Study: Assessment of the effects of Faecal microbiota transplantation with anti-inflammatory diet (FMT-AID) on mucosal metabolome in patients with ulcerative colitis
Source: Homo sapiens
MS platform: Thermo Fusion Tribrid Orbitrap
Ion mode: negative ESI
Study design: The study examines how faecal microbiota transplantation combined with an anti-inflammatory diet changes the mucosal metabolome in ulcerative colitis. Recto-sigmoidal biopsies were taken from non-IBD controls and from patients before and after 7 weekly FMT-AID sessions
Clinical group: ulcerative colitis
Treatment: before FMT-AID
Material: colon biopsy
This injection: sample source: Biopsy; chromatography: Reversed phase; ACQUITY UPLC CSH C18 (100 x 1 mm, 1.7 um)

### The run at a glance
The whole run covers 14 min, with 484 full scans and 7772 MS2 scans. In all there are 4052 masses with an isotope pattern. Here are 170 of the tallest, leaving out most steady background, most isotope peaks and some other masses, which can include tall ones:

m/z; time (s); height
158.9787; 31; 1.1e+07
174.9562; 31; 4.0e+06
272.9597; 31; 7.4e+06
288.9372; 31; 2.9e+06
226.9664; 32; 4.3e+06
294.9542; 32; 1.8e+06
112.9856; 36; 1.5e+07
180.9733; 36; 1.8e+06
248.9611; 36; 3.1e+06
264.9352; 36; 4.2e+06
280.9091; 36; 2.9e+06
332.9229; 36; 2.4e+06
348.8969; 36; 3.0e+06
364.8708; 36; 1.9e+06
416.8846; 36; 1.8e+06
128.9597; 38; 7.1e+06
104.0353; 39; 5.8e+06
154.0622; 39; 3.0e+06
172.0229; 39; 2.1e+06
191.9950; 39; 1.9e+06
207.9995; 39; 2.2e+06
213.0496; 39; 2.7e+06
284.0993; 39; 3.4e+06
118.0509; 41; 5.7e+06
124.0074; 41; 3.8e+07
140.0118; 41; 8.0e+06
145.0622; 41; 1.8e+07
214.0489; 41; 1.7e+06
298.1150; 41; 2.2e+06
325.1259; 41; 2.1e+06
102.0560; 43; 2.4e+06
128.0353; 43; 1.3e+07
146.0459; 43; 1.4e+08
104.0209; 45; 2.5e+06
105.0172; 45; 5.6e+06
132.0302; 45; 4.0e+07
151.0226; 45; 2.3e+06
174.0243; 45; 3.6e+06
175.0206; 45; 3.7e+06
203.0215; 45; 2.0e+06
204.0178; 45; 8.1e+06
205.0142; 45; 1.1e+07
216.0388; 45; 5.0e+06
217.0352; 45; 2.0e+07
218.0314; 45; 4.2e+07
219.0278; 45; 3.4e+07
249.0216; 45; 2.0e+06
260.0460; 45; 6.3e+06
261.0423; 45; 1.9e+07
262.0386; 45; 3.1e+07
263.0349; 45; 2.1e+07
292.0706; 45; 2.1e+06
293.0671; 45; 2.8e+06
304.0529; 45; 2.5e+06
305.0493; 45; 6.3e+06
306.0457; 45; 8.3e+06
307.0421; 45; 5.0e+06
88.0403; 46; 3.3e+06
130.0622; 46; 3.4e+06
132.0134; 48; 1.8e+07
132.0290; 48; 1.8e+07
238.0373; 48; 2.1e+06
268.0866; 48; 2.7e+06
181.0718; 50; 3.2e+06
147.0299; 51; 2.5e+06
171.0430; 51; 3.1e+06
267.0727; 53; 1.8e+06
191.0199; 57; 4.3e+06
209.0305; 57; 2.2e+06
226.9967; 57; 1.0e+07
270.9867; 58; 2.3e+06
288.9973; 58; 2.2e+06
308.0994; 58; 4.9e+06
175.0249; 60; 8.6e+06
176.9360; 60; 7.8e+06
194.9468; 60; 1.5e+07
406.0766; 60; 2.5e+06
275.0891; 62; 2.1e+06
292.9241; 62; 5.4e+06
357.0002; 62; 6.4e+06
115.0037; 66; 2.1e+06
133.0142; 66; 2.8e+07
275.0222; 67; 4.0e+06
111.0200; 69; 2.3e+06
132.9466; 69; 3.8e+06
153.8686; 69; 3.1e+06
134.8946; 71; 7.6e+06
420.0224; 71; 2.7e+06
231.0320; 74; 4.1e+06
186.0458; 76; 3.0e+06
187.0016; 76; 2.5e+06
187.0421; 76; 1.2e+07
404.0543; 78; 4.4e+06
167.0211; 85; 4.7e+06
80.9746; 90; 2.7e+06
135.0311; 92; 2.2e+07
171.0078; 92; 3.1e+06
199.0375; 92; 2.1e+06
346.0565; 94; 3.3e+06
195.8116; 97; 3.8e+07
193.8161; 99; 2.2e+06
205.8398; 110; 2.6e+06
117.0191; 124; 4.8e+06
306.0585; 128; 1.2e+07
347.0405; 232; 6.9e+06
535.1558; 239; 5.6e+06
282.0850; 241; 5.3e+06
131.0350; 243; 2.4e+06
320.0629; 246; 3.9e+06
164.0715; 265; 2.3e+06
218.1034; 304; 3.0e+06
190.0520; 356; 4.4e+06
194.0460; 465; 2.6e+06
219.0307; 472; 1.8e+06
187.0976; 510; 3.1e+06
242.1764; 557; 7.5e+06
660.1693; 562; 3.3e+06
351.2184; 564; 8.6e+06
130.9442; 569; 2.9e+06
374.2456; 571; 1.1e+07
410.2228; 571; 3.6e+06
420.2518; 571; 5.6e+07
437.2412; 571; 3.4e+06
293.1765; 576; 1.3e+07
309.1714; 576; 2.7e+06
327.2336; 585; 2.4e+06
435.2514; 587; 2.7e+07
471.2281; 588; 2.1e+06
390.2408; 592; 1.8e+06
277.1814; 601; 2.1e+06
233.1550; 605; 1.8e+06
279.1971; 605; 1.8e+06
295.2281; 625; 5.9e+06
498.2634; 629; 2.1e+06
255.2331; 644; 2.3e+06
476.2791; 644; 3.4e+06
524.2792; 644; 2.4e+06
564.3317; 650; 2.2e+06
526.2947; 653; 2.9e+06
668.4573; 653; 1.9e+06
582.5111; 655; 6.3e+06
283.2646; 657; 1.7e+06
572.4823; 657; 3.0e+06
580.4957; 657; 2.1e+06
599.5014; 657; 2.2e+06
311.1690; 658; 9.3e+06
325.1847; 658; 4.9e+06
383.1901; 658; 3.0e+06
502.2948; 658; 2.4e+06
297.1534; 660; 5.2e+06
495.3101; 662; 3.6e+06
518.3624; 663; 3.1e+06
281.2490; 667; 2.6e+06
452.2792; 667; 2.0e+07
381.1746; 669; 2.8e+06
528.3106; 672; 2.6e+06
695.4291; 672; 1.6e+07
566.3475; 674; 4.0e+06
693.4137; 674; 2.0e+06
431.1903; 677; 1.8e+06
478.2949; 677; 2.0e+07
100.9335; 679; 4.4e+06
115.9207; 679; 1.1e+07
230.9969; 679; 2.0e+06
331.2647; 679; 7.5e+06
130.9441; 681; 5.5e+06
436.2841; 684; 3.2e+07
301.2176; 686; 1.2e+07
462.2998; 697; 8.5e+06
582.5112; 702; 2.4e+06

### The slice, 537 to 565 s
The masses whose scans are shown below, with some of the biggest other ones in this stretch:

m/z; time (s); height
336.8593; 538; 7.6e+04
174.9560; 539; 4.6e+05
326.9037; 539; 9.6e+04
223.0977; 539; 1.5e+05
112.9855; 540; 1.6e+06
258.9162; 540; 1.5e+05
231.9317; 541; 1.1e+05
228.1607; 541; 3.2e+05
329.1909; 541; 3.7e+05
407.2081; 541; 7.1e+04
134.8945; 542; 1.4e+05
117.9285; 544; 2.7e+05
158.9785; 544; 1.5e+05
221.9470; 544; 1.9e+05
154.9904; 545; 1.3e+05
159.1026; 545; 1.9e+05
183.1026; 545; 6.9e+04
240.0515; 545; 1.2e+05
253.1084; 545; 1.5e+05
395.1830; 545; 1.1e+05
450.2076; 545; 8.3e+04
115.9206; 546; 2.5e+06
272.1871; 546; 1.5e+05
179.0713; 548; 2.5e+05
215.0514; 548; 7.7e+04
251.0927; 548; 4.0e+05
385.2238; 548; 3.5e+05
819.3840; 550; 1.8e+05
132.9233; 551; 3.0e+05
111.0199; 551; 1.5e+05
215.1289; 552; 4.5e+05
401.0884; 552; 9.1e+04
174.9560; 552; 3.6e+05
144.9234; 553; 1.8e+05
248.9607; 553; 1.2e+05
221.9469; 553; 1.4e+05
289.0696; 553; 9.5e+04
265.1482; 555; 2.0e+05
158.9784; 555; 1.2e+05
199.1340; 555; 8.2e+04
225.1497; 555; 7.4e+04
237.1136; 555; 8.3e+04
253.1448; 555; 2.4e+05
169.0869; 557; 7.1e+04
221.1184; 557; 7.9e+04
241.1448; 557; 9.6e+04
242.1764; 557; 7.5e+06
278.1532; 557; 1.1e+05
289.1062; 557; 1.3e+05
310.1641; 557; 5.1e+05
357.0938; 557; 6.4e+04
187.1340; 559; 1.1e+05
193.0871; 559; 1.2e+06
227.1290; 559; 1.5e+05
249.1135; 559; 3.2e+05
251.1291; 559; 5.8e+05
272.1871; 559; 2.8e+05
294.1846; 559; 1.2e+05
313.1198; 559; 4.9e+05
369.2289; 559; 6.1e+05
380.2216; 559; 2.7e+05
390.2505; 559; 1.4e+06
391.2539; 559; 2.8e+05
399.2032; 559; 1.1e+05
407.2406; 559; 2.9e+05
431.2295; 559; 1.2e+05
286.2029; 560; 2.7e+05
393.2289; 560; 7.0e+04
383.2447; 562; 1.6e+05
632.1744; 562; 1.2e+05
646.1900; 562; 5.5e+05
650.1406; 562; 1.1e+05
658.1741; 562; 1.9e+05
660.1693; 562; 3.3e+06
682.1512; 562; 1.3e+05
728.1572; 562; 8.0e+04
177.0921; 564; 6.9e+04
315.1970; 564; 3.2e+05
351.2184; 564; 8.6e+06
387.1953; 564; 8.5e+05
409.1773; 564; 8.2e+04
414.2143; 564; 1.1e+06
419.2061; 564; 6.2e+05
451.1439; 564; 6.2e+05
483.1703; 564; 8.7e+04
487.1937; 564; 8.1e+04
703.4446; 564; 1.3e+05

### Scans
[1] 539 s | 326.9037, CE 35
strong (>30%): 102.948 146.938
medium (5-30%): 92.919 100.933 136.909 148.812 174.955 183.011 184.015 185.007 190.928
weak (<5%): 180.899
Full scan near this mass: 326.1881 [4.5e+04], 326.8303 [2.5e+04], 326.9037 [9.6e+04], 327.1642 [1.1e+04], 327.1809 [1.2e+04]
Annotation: Reads as inorganic or metal-containing ion. The spectrum may be mixed.

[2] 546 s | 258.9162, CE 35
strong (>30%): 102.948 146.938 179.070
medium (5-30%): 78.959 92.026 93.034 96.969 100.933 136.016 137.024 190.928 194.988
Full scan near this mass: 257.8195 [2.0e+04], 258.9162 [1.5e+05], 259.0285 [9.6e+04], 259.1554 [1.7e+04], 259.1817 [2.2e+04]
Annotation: Reads as inorganic or metal-containing ion. The spectrum may be mixed.

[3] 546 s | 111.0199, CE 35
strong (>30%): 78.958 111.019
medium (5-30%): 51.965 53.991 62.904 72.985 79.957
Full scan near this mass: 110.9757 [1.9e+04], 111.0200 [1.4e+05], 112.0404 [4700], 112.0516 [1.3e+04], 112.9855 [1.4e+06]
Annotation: Reads as inorganic or metal-containing ion.

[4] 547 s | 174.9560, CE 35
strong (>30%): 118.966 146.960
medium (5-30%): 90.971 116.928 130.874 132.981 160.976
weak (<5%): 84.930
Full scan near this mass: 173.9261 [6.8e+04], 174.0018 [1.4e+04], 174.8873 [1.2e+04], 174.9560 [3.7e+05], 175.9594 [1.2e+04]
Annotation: Probably not a sample metabolite as such: calcium adduct ion, CaC3H3O6-.

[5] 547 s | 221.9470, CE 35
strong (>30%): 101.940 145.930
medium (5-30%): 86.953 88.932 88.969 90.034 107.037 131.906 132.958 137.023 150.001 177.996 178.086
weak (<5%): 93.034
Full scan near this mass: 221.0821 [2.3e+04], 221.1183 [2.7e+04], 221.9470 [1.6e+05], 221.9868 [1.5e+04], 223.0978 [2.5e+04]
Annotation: Probably not a sample metabolite as such: iron adduct ion, FeC4H6O7-.

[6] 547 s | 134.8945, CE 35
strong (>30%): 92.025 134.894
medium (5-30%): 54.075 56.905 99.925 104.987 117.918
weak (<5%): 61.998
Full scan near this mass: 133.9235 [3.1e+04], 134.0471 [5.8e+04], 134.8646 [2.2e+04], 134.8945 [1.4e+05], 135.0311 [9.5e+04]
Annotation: Reads as inorganic or metal-containing ion. A better scan would help confirm this. The spectrum may be mixed.

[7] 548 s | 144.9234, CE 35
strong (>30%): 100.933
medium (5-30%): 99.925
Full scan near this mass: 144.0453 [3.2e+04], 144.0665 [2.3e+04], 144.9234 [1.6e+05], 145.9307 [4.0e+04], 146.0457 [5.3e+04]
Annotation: Reads as inorganic or metal-containing ion.

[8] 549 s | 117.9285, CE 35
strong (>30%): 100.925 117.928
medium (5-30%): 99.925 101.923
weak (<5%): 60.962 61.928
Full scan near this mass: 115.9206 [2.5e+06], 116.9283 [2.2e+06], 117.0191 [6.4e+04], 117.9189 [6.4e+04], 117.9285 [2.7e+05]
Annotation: Reads as inorganic or metal-containing ion. A better scan would help confirm this.

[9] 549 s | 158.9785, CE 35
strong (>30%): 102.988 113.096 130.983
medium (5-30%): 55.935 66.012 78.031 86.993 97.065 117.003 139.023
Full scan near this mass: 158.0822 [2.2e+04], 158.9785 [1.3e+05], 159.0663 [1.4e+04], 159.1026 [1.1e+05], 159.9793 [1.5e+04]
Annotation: Probably not a sample metabolite as such: magnesium adduct ion, MgC3H3O6-. The spectrum may be mixed.

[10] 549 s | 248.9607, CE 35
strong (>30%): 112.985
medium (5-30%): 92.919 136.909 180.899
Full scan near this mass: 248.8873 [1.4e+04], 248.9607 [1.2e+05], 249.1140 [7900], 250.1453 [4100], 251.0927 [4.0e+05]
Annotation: Reads as inorganic or metal-containing ion. A better scan would help confirm this.

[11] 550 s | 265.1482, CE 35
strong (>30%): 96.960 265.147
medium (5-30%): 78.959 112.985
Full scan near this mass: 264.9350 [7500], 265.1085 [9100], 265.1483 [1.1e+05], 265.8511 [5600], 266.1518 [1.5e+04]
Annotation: Likely formula C12H26O4S ([M-H]-, ion C12H25O4S-). Likely class: Organic sulfuric acids and derivatives. A better scan would help confirm this.
Peak assignments: 265.147 C12H25O4S- (precursor); 96.960 HO4S-

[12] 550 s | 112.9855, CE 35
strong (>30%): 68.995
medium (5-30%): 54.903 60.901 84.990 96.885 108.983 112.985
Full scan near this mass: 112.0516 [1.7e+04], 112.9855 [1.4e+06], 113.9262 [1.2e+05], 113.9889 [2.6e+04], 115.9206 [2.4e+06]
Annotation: Likely formula C2HF3O2 ([M-H]-, ion C2F3O2-). A better scan would help confirm this.
Peak assignments: 112.985 C2F3O2- (precursor); 84.990 CF3O- loss of CO; 68.995 CF3- loss of CO2
Possible structures for C2HF3O2 [M-H]- (probability): Trifluoroacetic acid, O=C(O)C(F)(F)F (0.37); 2,2-difluoro-2-hydroxyacetyl fluoride, O=C(F)C(O)(F)F (0.23); something else (0.40)

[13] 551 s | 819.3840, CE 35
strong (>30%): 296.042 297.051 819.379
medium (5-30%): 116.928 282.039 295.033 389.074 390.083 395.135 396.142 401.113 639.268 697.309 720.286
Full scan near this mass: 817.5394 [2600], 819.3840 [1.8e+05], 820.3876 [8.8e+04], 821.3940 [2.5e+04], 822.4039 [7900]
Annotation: Ion formula probably C43H55N4O12-.
Peak assignments: 819.379 C43H55N4O12- (precursor); 697.309 C40H45N2O9-; 639.268 C37H39N2O8-; 401.113 C23H17N2O5-; 396.142 C22H22NO6-; 395.135 C20H19N4O5-; 390.083 C21H14N2O6-•; 389.074 C18H15NO9-•; 297.051 C15H9N2O5-; 296.042 C15H8N2O5-•; 282.039 C15H8NO5-
Possible structures for C43H56N4O12 [M-H]- (probability): COC1C=COC2(C)Oc3c(C)c(O)c4c(c3C2=O)C(=O)C(C=NN2CCN(C)CC2)=C(NC(=O)C(C)=CC=CC(C)C(O)C(C)C(O)C(C)C(OC(C)=O)C1C)C4=O (0.39); CC1=CC=CC(C)C(O)C(C)C(O)C(C)C(CC(=O)O)C(C)C(CO)C=COC2(C)Oc3c(C)c(O)c4c(c3C2=O)C(=O)C(C=NN2CCN(C)CC2)=C(NC1=O)C4=O (0.08); COC1C=COC2(C)Oc3c(C)c(O)c4c(O)c(c(C=NN=CN5CCCC5)c(O)c4c3C2=O)NC(=O)C(C)=CC=CC(C)C(O)C(C)C(O)C(C)C(OC(C)=O)C1C (0.03); something else (0.50)

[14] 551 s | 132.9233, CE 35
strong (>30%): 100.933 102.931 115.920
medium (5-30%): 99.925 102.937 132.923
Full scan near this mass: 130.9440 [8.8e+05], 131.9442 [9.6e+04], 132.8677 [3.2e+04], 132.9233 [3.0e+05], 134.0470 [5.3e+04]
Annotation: Reads as inorganic or metal-containing ion.

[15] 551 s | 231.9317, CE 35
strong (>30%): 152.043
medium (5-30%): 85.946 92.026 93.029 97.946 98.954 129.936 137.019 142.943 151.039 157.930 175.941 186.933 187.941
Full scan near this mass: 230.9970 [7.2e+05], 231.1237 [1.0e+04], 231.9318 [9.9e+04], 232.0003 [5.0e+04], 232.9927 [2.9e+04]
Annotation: Reads as inorganic or metal-containing ion.

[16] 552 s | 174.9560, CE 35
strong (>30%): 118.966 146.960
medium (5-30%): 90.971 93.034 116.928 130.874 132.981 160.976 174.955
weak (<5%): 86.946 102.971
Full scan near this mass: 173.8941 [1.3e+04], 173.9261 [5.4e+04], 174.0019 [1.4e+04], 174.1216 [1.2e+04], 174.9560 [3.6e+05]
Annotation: Probably not a sample metabolite as such: calcium adduct ion, CaC3H3O6-.

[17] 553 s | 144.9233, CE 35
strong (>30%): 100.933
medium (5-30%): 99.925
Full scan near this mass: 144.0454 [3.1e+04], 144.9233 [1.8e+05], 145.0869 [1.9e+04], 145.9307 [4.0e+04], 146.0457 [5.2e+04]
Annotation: Reads as inorganic or metal-containing ion.

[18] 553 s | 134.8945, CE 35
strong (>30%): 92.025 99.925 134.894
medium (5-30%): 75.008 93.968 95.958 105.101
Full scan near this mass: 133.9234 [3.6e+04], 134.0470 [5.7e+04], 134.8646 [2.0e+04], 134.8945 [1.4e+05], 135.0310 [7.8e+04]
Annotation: Reads as inorganic or metal-containing ion. A better scan would help confirm this. The spectrum may be mixed.

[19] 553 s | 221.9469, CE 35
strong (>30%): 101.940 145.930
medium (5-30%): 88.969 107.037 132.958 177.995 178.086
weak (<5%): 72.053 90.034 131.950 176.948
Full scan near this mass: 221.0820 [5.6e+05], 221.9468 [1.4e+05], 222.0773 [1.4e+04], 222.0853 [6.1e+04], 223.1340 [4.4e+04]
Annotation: Reads as inorganic or metal-containing ion.

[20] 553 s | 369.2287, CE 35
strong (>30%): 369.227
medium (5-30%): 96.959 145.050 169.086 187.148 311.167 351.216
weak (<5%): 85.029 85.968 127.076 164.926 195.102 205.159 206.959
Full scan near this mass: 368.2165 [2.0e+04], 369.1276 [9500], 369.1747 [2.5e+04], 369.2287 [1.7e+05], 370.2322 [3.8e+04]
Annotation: Likely formula C20H34O6 ([M-H]-, ion C20H33O6-).
Peak assignments: 369.227 C20H33O6- (precursor); 351.216 C20H31O5- loss of H2O; 205.159 C14H21O-; 195.102 C11H15O3-; 187.148 C14H19-; 169.086 C9H13O3-; 145.050 C6H9O4-; 127.076 C7H11O2-; 85.029 C4H5O2-
Possible structures for C20H34O6 [M-H]- (probability): CCCCCC=CCC(O)C=CC(O)C1CC(O)C(CCCC(=O)O)O1 (0.15); CCCCCC(O)C=CC1C(O)CC2OC(C(O)CCCC(=O)O)CC21 (0.12); CCCCCC(O)C=CC1OC(C(O)CC=CCCCC(=O)O)CC1O (0.05); CCCCCC=CCC(O)C=CC1OC(C(O)CCCC(=O)O)CC1O (0.03); something else (0.65)

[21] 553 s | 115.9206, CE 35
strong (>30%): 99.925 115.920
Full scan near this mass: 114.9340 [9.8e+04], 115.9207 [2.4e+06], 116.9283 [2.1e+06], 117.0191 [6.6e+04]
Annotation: Reads as inorganic or metal-containing ion. A better scan would help confirm this.

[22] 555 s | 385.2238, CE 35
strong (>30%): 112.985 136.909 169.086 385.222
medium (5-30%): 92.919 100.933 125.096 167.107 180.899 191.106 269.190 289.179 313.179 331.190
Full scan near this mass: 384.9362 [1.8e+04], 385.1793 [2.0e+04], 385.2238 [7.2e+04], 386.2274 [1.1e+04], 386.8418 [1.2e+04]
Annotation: Likely formula C20H34O7 ([M-H]-, ion C20H33O7-).

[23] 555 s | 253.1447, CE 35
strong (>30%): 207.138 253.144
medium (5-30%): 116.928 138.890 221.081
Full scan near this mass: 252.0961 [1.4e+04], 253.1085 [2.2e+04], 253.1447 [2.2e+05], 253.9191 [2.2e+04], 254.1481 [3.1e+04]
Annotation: Composition C14H21O4-; not identified further.
Peak assignments: 253.144 C14H21O4- (precursor); 207.138 C13H19O2- loss of CH2O2

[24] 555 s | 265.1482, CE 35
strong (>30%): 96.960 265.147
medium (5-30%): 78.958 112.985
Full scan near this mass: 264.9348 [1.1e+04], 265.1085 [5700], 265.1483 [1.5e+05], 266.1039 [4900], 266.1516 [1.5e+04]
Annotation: Likely formula C12H26O4S ([M-H]-, ion C12H25O4S-). A better scan would help confirm this.
Peak assignments: 265.147 C12H25O4S- (precursor); 96.960 HO4S-

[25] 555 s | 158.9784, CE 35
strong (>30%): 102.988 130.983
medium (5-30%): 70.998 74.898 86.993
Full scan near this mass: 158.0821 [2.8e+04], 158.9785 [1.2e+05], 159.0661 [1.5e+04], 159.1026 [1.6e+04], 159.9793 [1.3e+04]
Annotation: Probably not a sample metabolite as such: magnesium adduct ion, MgC3H3O6-.

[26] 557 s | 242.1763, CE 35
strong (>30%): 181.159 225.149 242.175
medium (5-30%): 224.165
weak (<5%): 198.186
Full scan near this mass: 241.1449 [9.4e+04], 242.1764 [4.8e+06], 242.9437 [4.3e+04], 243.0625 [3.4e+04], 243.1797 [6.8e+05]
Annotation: Composition C13H24NO3-; not identified further.
Peak assignments: 242.175 C13H24NO3- (precursor); 225.149 C13H21O3- loss of NH3; 224.165 C13H22NO2- loss of H2O; 198.186 C12H24NO- loss of CO2; 181.159 C12H21O- loss of CH3NO2

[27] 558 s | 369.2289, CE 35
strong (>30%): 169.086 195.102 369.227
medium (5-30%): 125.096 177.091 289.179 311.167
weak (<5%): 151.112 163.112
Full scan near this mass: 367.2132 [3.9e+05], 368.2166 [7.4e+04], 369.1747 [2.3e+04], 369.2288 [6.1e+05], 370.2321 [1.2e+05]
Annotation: [M-H]-, C20H34O6, CCCCCC(O)C=CC1OC(O)CC(O)C1CC=CCCCC(=O)O, TXB2 [level 2].
Peak assignments: 369.227 C20H33O6- (precursor); 289.179 C18H25O3-; 195.102 C11H15O3-; 177.091 C11H13O2-; 169.086 C9H13O3-; 163.112 C11H15O-; 151.112 C10H15O-; 125.096 C8H13O- (*C=CC(O)CCCCC)

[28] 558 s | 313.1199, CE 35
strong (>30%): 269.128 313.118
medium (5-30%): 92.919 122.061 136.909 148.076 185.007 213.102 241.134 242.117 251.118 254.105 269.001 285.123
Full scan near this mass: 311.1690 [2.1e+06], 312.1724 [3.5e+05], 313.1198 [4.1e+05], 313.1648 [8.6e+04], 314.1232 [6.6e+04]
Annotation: Likely formula C17H18N2O4 ([M-H]-, ion C17H17N2O4-).
Peak assignments: 313.118 C17H17N2O4- (precursor); 285.123 C16H17N2O3- loss of CO; 269.128 C16H17N2O2- loss of CO2; 254.105 C15H14N2O2-•; 251.118 C16H15N2O- loss of CH2O3; 242.117 C15H16NO2- loss of C2HNO2; 241.134 C15H17N2O- loss of C2O3; 213.102 C13H13N2O-; 148.076 C9H10NO-; 122.061 C7H8NO-
Possible structures for C17H18N2O4 [M-H]- (probability): C=CC1=C(C)C(=O)NC1=Cc1[nH]c(C=O)c(CCC(=O)O)c1C (0.35); C=CC1=C(C)C(=Cc2[nH]c(C=O)c(CCC(=O)O)c2C)NC1=O (0.18); something else (0.47)

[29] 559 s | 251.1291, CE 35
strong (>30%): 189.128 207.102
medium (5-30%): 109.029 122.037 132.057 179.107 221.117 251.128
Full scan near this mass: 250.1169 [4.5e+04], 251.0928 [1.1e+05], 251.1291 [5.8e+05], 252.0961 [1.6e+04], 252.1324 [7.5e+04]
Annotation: Likely formula C14H20O4 ([M-H]-, ion C14H19O4-).
Peak assignments: 251.128 C14H19O4- (precursor); 221.117 C13H17O3- loss of CH2O; 207.102 C12H15O3- loss of C2H4O; 189.128 C13H17O- loss of CH2O3; 179.107 C11H15O2- loss of C3H4O2; 132.057 C9H8O-•; 122.037 C7H6O2-•; 109.029 C6H5O2-

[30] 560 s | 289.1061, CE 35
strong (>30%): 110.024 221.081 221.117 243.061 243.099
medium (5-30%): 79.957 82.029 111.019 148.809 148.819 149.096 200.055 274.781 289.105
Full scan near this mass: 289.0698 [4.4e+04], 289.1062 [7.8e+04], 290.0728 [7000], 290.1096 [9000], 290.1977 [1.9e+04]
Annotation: Precursor loses CH2O2 to 243.099.

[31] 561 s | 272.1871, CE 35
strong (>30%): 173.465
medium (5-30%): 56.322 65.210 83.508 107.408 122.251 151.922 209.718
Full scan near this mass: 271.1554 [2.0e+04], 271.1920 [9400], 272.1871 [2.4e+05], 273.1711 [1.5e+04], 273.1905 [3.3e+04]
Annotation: Composition C14H26NO4-; not identified further. A better scan would help confirm this. Some main peaks are unassigned, so the spectrum may be mixed.

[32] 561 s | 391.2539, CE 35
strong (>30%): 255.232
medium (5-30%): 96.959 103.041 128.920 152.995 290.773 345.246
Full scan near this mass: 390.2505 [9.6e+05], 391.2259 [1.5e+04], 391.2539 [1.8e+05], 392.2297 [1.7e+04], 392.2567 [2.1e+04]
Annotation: Ion formula probably C19H36NO7-. The selected precursor is its M+1 isotope peak.

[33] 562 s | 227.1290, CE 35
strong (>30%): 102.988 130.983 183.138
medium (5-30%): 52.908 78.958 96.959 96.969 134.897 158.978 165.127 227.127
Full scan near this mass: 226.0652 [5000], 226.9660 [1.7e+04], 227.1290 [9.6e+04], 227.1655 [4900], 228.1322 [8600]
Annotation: Tentatively the lipid FA 12:2;O2 (C12H20O4, [M-H]-). Some main peaks are unassigned, so the spectrum may be mixed.

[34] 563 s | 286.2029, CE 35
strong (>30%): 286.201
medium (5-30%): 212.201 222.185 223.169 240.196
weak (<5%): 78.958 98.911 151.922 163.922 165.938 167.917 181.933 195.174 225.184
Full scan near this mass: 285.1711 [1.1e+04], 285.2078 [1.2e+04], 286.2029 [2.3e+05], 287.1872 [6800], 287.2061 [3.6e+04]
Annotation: Ion formula probably C15H28NO4-. A better scan would help confirm this.
Peak assignments: 286.201 C15H28NO4- (precursor); 240.196 C14H26NO2- loss of CH2O2; 225.184 C14H25O2- loss of CH3NO2; 223.169 C14H23O2- loss of CH5NO2; 222.185 C14H24NO- loss of CH2O2 + H2O; 212.201 C13H26NO- loss of C2H2O3; 195.174 C13H23O- loss of C2H5NO3

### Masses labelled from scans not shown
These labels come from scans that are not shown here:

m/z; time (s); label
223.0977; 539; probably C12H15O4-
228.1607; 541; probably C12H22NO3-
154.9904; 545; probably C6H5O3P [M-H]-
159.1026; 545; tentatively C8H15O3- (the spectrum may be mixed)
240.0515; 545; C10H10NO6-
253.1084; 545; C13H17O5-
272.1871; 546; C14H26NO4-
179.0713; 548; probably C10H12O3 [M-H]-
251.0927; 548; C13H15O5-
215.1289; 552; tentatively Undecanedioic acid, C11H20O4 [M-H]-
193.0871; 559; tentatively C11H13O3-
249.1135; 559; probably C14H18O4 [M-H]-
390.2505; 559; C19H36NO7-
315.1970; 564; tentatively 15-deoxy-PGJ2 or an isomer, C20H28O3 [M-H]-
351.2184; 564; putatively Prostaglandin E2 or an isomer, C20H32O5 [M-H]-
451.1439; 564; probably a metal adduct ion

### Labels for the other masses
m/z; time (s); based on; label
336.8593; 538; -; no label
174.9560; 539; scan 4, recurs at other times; probably a calcium adduct ion (perhaps background, or a peak's tail)
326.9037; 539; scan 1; probably an inorganic or metal-containing ion
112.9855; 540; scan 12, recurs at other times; probably C2HF3O2 [M-H]- (perhaps background, or a peak's tail)
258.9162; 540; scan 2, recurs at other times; probably an inorganic or metal-containing ion (perhaps background, or a peak's tail)
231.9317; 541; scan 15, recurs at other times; probably an inorganic or metal-containing ion (perhaps background, or a peak's tail)
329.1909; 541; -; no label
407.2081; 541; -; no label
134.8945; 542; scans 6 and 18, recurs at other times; probably an inorganic or metal-containing ion (perhaps background, or a peak's tail)
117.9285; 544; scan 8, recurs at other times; probably an inorganic or metal-containing ion (perhaps background, or a peak's tail)
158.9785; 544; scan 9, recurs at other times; probably a magnesium adduct ion (perhaps background, or a peak's tail)
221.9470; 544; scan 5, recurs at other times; probably an iron adduct ion (perhaps background, or a peak's tail)
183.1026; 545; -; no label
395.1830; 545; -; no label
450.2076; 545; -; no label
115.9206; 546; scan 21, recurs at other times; probably an inorganic or metal-containing ion (perhaps background, or a peak's tail)
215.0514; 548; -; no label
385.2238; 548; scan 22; probably C20H34O7 [M-H]-
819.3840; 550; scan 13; tentatively C43H55N4O12-
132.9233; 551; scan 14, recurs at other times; probably an inorganic or metal-containing ion (perhaps background, or a peak's tail)
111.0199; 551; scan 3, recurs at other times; probably an inorganic or metal-containing ion (perhaps background, or a peak's tail)
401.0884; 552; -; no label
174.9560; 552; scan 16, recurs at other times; probably a calcium adduct ion (perhaps background, or a peak's tail)
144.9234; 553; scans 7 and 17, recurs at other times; probably an inorganic or metal-containing ion (perhaps background, or a peak's tail)
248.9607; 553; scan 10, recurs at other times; probably an inorganic or metal-containing ion (perhaps background, or a peak's tail)
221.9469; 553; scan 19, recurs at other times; probably an inorganic or metal-containing ion (perhaps background, or a peak's tail)
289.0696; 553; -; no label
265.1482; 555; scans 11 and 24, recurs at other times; probably C12H26O4S [M-H]- (perhaps background, or a peak's tail)
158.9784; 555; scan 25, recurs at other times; probably a magnesium adduct ion (perhaps background, or a peak's tail)
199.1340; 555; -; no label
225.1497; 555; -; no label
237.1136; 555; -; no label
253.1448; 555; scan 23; C14H21O4-
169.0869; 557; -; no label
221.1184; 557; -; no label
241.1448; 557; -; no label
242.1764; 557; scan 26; C13H24NO3-, which with 278.1532 and 310.1641 fits [M-H]- of C13H25NO3
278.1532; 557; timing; probably [M+Cl]- of the molecule that gives 242.1764 (C13H25NO3)
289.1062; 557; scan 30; no label
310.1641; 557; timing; probably [M-H+HCOONa]- of the molecule that gives 242.1764 (C13H25NO3)
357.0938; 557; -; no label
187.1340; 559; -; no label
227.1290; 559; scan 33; tentatively FA 12:2;O2, C12H20O4 [M-H]- (the spectrum may be mixed)
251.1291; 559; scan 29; probably C14H20O4 [M-H]-
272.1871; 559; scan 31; probably C14H26NO4- (the spectrum may be mixed)
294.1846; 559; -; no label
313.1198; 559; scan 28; probably C17H18N2O4 [M-H]-
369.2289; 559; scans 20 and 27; putatively TXB2, C20H34O6 [M-H]-
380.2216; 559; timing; probably [M+Cl]- of the molecule that gives 390.2505 (C18H35NO5)
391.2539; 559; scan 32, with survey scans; probably an isotope peak of 390.2505
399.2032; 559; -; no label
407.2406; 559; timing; probably [M+NO3]- of the molecule that gives 390.2505 (C18H35NO5)
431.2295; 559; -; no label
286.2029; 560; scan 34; tentatively C15H28NO4-
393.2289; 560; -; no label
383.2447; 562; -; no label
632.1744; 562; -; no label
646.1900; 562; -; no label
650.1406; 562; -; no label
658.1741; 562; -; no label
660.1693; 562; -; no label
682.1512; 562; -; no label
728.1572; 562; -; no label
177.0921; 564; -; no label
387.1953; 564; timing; probably [M+Cl]- of the molecule that gives 351.2184 (putatively Prostaglandin E2 or an isomer)
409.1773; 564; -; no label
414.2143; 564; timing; probably [M+NO3]- of the molecule that gives 351.2184 (putatively Prostaglandin E2 or an isomer)
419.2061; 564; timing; probably [M-H+HCOONa]- of the molecule that gives 351.2184 (putatively Prostaglandin E2 or an isomer)
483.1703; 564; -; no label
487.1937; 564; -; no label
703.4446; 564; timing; probably [2M-H]- of the molecule that gives 351.2184 (putatively Prostaglandin E2 or an isomer)

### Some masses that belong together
- At 557 s, 3 masses probably come from one molecule, C13H25NO3: 242.1764 [M-H]-, 278.1532 [M+Cl]- and 310.1641 [M-H+HCOONa]-.
- At 559 s, 3 masses probably come from one molecule, C18H35NO5: 390.2505 [M+HCOO]-, 380.2216 [M+Cl]- and 407.2406 [M+NO3]-.
- At 564 s, 5 masses probably come from one molecule, putatively Prostaglandin E2 or an isomer (C20H32O5): 351.2184 [M-H]-, 387.1953 [M+Cl]-, 414.2143 [M+NO3]-, 419.2061 [M-H+HCOONa]- and 703.4446 [2M-H]-.